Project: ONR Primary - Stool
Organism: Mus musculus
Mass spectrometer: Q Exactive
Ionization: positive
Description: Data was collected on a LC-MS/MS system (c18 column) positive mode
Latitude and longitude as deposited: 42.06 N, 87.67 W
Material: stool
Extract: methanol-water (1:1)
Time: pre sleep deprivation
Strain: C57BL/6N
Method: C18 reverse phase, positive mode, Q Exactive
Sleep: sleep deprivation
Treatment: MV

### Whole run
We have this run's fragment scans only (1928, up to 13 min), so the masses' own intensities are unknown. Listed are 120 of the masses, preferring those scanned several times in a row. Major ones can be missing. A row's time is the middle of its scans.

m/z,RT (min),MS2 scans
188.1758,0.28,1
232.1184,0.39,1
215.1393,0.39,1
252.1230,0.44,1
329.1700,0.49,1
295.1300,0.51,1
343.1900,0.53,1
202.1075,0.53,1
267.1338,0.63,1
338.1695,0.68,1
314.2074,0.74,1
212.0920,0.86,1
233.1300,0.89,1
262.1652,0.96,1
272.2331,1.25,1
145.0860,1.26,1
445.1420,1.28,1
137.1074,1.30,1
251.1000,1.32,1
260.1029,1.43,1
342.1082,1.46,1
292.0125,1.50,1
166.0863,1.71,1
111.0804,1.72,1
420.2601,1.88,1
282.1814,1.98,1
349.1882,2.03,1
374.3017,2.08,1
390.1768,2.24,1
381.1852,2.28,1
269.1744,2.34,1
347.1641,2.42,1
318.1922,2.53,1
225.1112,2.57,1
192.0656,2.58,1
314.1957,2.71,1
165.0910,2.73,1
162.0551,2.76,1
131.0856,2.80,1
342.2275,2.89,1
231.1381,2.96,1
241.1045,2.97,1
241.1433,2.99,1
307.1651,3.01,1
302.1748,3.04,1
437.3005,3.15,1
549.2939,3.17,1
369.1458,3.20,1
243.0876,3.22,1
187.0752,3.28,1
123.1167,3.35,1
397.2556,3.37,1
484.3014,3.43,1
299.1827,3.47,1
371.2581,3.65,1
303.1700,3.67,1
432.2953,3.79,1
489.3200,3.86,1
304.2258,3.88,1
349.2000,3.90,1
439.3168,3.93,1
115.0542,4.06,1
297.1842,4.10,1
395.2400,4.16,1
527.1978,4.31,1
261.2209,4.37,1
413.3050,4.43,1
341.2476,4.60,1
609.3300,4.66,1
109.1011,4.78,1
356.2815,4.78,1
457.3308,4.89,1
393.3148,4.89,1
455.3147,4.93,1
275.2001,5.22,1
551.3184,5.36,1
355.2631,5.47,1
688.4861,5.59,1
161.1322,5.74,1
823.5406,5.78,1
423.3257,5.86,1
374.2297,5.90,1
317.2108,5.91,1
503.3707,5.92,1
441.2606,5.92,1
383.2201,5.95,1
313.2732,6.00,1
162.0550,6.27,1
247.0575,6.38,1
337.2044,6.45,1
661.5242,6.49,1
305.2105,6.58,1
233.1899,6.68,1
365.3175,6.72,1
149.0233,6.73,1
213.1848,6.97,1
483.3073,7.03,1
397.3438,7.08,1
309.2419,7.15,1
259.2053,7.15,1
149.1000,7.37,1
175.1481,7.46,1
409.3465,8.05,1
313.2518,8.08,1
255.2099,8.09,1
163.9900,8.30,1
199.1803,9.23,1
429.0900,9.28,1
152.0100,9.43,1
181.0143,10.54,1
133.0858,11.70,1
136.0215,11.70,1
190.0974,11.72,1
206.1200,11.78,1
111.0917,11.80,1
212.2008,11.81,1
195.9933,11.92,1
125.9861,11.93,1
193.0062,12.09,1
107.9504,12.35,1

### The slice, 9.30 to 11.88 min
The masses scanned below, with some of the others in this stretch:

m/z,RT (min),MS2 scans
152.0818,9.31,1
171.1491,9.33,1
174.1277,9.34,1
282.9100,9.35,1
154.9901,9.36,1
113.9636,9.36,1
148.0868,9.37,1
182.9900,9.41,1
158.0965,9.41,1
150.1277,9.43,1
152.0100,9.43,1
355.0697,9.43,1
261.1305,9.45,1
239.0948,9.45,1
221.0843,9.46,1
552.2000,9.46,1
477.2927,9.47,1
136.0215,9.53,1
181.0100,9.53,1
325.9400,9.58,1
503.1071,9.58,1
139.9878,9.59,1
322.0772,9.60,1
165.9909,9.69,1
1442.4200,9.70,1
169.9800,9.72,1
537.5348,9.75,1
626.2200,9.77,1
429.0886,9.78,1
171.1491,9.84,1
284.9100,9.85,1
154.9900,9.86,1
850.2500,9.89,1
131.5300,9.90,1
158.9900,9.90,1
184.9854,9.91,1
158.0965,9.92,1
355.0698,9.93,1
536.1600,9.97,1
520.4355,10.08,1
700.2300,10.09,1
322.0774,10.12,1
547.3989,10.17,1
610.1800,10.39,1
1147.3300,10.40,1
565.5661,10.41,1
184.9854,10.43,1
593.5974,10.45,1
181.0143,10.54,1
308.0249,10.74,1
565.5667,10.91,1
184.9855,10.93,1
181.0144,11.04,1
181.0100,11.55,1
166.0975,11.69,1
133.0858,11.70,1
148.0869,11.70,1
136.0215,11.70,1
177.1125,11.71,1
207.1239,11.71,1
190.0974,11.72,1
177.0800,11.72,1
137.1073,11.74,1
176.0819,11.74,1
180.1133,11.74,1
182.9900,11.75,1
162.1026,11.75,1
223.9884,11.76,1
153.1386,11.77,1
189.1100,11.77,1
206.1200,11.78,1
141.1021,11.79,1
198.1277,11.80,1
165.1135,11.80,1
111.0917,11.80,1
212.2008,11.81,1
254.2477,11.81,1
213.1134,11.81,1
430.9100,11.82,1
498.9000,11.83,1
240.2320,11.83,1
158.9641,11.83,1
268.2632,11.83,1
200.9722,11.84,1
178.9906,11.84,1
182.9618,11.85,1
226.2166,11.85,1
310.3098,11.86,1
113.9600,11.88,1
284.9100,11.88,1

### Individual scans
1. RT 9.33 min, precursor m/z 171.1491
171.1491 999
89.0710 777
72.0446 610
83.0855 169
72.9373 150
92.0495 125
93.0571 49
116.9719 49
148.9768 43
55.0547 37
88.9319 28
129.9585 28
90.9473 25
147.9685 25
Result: [M+H]+ of C9H18N2O; best candidate, uncertain: 3-Cyclohexyl-1,1-dimethylurea, CN(C)C(=O)NC1CCCCC1. (p = 0.59).
Candidates for C9H18N2O [M+H]+, with the chance of each:
  3-Cyclohexyl-1,1-dimethylurea, CN(C)C(=O)NC1CCCCC1, p=0.59
  something else, p=0.41
Peak assignments:
  171.1491 precursor
  92.0495 C6H6N+
  89.0710 C3H9N2O+ loss of C6H10
  83.0855 C6H11+ loss of C3H8N2O
  72.0446 C3H6NO+ loss of C6H13N
  55.0547 C4H7+

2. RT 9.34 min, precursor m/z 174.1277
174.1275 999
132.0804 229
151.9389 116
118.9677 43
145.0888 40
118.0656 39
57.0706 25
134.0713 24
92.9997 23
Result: [M+H]+ of C12H15N; best candidate, uncertain: 2,2,4-Trimethyl-1,2-dihydroquinoline, CC1=CC(C)(C)Nc2ccccc21. (p = 0.62).
Candidates for C12H15N [M+H]+, with the chance of each:
  2,2,4-Trimethyl-1,2-dihydroquinoline, CC1=CC(C)(C)Nc2ccccc21, p=0.62
  3-(2-methylpropyl)-1H-indole, CC(C)Cc1c[nH]c2ccccc12, p=0.04
  something else, p=0.34
Peak assignments:
  174.1275 precursor
  145.0888 C10H11N+•
  132.0804 C9H10N+ loss of C3H6
  118.0656 C8H8N+ loss of C4H8
  57.0706 C4H9+

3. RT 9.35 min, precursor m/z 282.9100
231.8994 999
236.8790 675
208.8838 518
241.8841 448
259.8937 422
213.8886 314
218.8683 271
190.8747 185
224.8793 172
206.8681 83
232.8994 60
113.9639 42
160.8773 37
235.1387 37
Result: Likely inorganic or metal-containing ion. (p = 0.80)

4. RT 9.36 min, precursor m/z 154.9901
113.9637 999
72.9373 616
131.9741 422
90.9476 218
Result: Likely inorganic or metal-containing ion. (p = 0.80)

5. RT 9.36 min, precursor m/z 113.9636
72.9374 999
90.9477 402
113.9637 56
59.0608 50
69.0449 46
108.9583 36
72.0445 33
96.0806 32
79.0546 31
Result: Reads as iron adduct ion (FeC2H4NO+). (p = 0.97)

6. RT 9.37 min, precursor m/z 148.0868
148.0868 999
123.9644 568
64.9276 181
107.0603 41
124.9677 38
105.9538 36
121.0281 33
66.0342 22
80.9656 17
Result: Ion C8H10N3+, likely [M+H]+ of C8H9N3; structure open.

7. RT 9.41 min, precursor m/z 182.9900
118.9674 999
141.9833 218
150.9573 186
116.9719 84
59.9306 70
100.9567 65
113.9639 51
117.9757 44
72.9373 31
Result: Likely inorganic or metal-containing ion. (p = 0.80)

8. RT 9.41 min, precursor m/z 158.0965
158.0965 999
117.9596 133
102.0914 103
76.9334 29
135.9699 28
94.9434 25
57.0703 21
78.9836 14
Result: Likely inorganic or metal-containing ion. This scan alone may not settle the call. (p = 0.78)

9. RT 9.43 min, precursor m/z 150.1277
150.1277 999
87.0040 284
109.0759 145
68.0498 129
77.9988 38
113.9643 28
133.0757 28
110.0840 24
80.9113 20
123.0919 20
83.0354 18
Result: Tentative composition C10H16N+.

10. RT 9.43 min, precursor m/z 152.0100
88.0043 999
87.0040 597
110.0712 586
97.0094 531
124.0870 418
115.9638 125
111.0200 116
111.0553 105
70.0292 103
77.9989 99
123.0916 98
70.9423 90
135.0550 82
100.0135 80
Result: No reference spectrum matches. No confident formula. By mass alone: 70.0292 C3H4NO+.

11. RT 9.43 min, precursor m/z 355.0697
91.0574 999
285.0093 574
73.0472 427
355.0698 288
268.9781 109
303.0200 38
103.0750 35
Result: Likely siloxane background ion. (p = 0.95)

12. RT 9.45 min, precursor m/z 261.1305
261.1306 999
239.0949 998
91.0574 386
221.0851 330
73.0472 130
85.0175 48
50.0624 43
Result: Tentative composition C10H22NaO6+. Another ion of the same compound would help confirm this. Much of the strong signal is not assigned to this ion.

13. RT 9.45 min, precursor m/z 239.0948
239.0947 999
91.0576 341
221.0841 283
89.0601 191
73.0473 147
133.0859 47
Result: Likely siloxane background ion. (p = 0.95)

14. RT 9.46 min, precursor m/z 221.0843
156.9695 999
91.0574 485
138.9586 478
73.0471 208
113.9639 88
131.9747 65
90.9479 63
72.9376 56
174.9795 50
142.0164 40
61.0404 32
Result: Likely inorganic or metal-containing ion. (p = 0.80)

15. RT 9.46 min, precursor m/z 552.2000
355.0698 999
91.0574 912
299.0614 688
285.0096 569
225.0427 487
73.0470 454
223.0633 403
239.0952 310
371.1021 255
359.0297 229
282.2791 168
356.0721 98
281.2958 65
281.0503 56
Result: Likely siloxane background ion. (p = 0.95)

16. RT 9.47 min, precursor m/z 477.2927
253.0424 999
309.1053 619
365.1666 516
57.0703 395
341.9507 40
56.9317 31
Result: Tentative composition C28H43FO3P+. (p = 0.62).
Candidates for C28H42FO3P [M+H]+, with the chance of each:
  CC(C)(C)c1ccc(OP(=O)(F)Oc2ccc(C(C)(C)C)cc2C(C)(C)C)c(C(C)(C)C)c1, p=0.49
  something else, p=0.51
Peak assignments:
  365.1666 C20H27FO3P+
  309.1053 C16H19FO3P+
  57.0703 C4H9+

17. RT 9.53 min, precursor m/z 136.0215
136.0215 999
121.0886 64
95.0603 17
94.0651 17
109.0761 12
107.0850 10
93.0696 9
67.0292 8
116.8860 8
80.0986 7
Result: Tentative composition C7H6NS+. This scan alone may not settle the call.

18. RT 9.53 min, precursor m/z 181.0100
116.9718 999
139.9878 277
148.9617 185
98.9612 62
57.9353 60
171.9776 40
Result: Likely inorganic or metal-containing ion. (p = 0.80)

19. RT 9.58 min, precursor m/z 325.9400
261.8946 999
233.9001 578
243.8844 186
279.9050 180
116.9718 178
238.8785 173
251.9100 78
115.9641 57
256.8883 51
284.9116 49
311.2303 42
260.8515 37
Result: Likely inorganic or metal-containing ion. (p = 0.80)

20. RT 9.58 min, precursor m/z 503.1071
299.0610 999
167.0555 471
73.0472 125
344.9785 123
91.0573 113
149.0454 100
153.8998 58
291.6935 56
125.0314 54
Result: Likely siloxane background ion. (p = 0.95)

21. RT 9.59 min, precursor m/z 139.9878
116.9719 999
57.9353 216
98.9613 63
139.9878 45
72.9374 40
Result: Likely inorganic or metal-containing ion. (p = 0.80)

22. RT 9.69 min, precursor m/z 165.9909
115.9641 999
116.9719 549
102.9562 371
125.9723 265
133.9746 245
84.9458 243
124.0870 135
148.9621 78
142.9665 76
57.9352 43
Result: Likely inorganic or metal-containing ion. (p = 0.80)

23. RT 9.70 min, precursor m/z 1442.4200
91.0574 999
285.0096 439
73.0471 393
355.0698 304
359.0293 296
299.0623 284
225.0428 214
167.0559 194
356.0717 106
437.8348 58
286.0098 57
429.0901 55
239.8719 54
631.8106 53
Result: Likely siloxane background ion. (p = 0.95)

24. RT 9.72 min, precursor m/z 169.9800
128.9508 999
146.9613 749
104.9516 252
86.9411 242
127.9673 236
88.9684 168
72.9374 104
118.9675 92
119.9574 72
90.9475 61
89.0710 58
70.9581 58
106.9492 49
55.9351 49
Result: Likely inorganic or metal-containing ion. (p = 0.80)

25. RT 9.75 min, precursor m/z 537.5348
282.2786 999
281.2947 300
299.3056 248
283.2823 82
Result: Tentatively N-[2-(hexadecanoylamino)ethyl]hexadecanamide, CCCCCCCCCCCCCCCC(=O)NCCNC(=O)CCCCCCCCCCCCCCC or a related isomer (C34H68N2O2, [M+H]+). (p = 0.68). Class: Fatty Acyls.
Peak assignments:
  299.3056 C18H39N2O+
  282.2786 C18H36NO+
  281.2947 C18H37N2+

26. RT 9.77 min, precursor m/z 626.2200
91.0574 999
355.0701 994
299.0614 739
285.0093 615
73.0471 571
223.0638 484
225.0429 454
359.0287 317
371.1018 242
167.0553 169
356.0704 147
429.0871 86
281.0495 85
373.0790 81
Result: Likely siloxane background ion. (p = 0.95)

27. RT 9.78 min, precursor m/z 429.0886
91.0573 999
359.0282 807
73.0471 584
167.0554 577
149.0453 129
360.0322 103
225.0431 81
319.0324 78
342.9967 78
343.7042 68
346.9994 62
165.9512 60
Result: Likely siloxane background ion. (p = 0.95)

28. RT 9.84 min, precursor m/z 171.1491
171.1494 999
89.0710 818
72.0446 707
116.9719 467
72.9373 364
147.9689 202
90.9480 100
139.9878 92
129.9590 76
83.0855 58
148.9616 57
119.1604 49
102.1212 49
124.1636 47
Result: [M+H]+ of C9H18N2O; best candidate, uncertain: 3-Cyclohexyl-1,1-dimethylurea, CN(C)C(=O)NC1CCCCC1. This scan alone may not settle the call. (p = 0.64).
Candidates for C9H18N2O [M+H]+, with the chance of each:
  3-Cyclohexyl-1,1-dimethylurea, CN(C)C(=O)NC1CCCCC1, p=0.64
  something else, p=0.36
Peak assignments:
  171.1494 precursor
  89.0710 C3H9N2O+ loss of C6H10
  83.0855 C6H11+ loss of C3H8N2O
  72.0446 C3H6NO+ loss of C6H13N

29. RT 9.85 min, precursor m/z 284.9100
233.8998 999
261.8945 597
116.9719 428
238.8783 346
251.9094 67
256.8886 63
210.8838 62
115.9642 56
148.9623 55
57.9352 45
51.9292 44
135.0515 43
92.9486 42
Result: Likely inorganic or metal-containing ion. (p = 0.80)

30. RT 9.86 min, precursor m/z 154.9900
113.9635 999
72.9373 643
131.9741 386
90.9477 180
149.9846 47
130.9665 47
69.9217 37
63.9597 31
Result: Likely inorganic or metal-containing ion. (p = 0.80)

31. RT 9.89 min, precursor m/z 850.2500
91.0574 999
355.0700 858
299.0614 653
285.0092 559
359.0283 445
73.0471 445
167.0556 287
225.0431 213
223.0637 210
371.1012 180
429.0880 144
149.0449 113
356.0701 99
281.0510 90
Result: Likely siloxane background ion. (p = 0.95)

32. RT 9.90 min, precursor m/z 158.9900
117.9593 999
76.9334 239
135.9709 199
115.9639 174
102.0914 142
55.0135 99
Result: Likely inorganic or metal-containing ion. (p = 0.80)

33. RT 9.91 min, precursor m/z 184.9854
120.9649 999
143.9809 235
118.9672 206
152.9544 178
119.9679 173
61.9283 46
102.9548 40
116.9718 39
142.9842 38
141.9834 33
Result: Likely inorganic or metal-containing ion. (p = 0.80)

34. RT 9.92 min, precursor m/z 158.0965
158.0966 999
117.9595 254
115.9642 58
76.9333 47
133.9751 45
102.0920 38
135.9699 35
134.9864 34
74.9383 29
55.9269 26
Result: Likely inorganic or metal-containing ion. (p = 0.80)

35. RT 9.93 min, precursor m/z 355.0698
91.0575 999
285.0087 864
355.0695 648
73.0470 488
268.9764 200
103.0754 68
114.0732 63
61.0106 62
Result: Likely siloxane background ion. (p = 0.95)

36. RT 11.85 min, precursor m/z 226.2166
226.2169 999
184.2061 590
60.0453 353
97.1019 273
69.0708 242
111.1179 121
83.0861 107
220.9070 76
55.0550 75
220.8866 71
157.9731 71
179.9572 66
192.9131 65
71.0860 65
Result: The ion is C14H28NO+. This scan alone may not settle the call. (p = 0.98).
Peak assignments:
  226.2169 precursor
  184.2061 C12H26N+ loss of C2H2O
  97.1019 C7H13+
  83.0861 C6H11+
  71.0860 C5H11+
  69.0708 C5H9+
  60.0453 C2H6NO+
  55.0550 C4H7+

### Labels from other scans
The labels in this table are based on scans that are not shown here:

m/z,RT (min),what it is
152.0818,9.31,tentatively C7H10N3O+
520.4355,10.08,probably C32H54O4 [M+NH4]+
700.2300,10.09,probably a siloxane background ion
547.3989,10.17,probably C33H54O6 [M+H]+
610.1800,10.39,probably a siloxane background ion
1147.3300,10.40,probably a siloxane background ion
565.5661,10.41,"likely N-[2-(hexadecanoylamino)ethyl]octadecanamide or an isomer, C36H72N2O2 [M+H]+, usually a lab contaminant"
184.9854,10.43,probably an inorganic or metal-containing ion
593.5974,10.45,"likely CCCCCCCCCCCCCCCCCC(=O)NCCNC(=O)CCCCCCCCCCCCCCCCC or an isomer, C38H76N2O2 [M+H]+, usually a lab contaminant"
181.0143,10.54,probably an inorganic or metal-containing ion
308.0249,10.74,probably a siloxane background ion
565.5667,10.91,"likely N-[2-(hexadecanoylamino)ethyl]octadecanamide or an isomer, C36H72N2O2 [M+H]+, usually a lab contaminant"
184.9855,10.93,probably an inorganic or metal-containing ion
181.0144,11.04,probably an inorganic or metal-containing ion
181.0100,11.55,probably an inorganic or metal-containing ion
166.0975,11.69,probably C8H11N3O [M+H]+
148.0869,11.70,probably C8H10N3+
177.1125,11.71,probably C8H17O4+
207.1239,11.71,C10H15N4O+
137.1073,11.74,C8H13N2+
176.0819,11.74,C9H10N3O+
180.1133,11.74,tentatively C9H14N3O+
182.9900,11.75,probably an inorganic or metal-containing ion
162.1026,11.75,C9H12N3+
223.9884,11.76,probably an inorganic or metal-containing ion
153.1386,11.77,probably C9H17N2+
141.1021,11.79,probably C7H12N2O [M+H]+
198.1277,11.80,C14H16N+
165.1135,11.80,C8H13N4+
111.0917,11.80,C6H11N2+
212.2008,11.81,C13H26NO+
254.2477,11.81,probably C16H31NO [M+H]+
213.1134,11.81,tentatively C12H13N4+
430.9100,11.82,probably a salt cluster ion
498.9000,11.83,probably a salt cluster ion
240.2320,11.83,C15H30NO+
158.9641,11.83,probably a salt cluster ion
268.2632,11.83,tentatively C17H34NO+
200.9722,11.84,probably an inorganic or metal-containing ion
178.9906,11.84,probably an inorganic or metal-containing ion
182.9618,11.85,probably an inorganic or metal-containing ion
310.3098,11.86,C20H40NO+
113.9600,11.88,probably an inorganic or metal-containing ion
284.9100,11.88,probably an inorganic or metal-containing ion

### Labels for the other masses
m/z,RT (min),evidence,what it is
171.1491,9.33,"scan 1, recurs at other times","tentatively 3-Cyclohexyl-1,1-dimethylurea, C9H18N2O [M+H]+ (perhaps background, or a peak's tail)"
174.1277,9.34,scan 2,"tentatively 2,2,4-Trimethyl-1,2-dihydroquinoline, C12H15N [M+H]+, usually a lab contaminant"
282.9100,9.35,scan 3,probably an inorganic or metal-containing ion
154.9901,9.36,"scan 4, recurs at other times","probably an inorganic or metal-containing ion (perhaps background, or a peak's tail)"
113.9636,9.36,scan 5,probably an iron adduct ion
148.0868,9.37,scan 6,probably C8H9N3 [M+H]+
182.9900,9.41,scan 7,probably an inorganic or metal-containing ion
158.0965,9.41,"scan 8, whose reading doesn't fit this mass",unlabelled
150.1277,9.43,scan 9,tentatively C10H16N+
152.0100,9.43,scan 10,unlabelled
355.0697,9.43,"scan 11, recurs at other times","probably a siloxane background ion (perhaps background, or a peak's tail)"
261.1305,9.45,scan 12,tentatively C10H22NaO6+ (the spectrum may be mixed)
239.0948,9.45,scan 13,probably a siloxane background ion
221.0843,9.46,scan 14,probably an inorganic or metal-containing ion
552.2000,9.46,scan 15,probably a siloxane background ion
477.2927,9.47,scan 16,tentatively C28H43FO3P+
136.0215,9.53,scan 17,tentatively C7H6NS+
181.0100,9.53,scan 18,probably an inorganic or metal-containing ion
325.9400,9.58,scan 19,probably an inorganic or metal-containing ion
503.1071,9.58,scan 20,probably a siloxane background ion
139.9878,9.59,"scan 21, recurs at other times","probably an inorganic or metal-containing ion (perhaps background, or a peak's tail)"
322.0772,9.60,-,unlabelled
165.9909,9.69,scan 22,probably an inorganic or metal-containing ion
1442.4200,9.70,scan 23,probably a siloxane background ion
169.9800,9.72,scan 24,probably an inorganic or metal-containing ion
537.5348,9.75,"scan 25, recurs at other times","tentatively N-[2-(hexadecanoylamino)ethyl]hexadecanamide or an isomer, C34H68N2O2 [M+H]+, usually a lab contaminant (perhaps background, or a peak's tail)"
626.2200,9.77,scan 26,probably a siloxane background ion
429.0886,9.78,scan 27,probably a siloxane background ion
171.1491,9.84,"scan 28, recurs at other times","tentatively 3-Cyclohexyl-1,1-dimethylurea, C9H18N2O [M+H]+ (perhaps background, or a peak's tail)"
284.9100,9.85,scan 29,probably an inorganic or metal-containing ion
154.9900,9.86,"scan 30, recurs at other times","probably an inorganic or metal-containing ion (perhaps background, or a peak's tail)"
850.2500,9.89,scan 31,probably a siloxane background ion
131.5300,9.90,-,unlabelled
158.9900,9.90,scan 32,probably an inorganic or metal-containing ion
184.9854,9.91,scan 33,probably an inorganic or metal-containing ion
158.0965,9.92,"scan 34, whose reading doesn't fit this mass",unlabelled
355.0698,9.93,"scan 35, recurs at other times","probably a siloxane background ion (perhaps background, or a peak's tail)"
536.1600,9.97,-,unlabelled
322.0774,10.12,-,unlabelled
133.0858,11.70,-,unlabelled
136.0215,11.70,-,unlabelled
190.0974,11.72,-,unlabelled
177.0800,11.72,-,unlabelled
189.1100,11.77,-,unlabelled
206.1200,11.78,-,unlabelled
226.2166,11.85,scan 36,probably C14H28NO+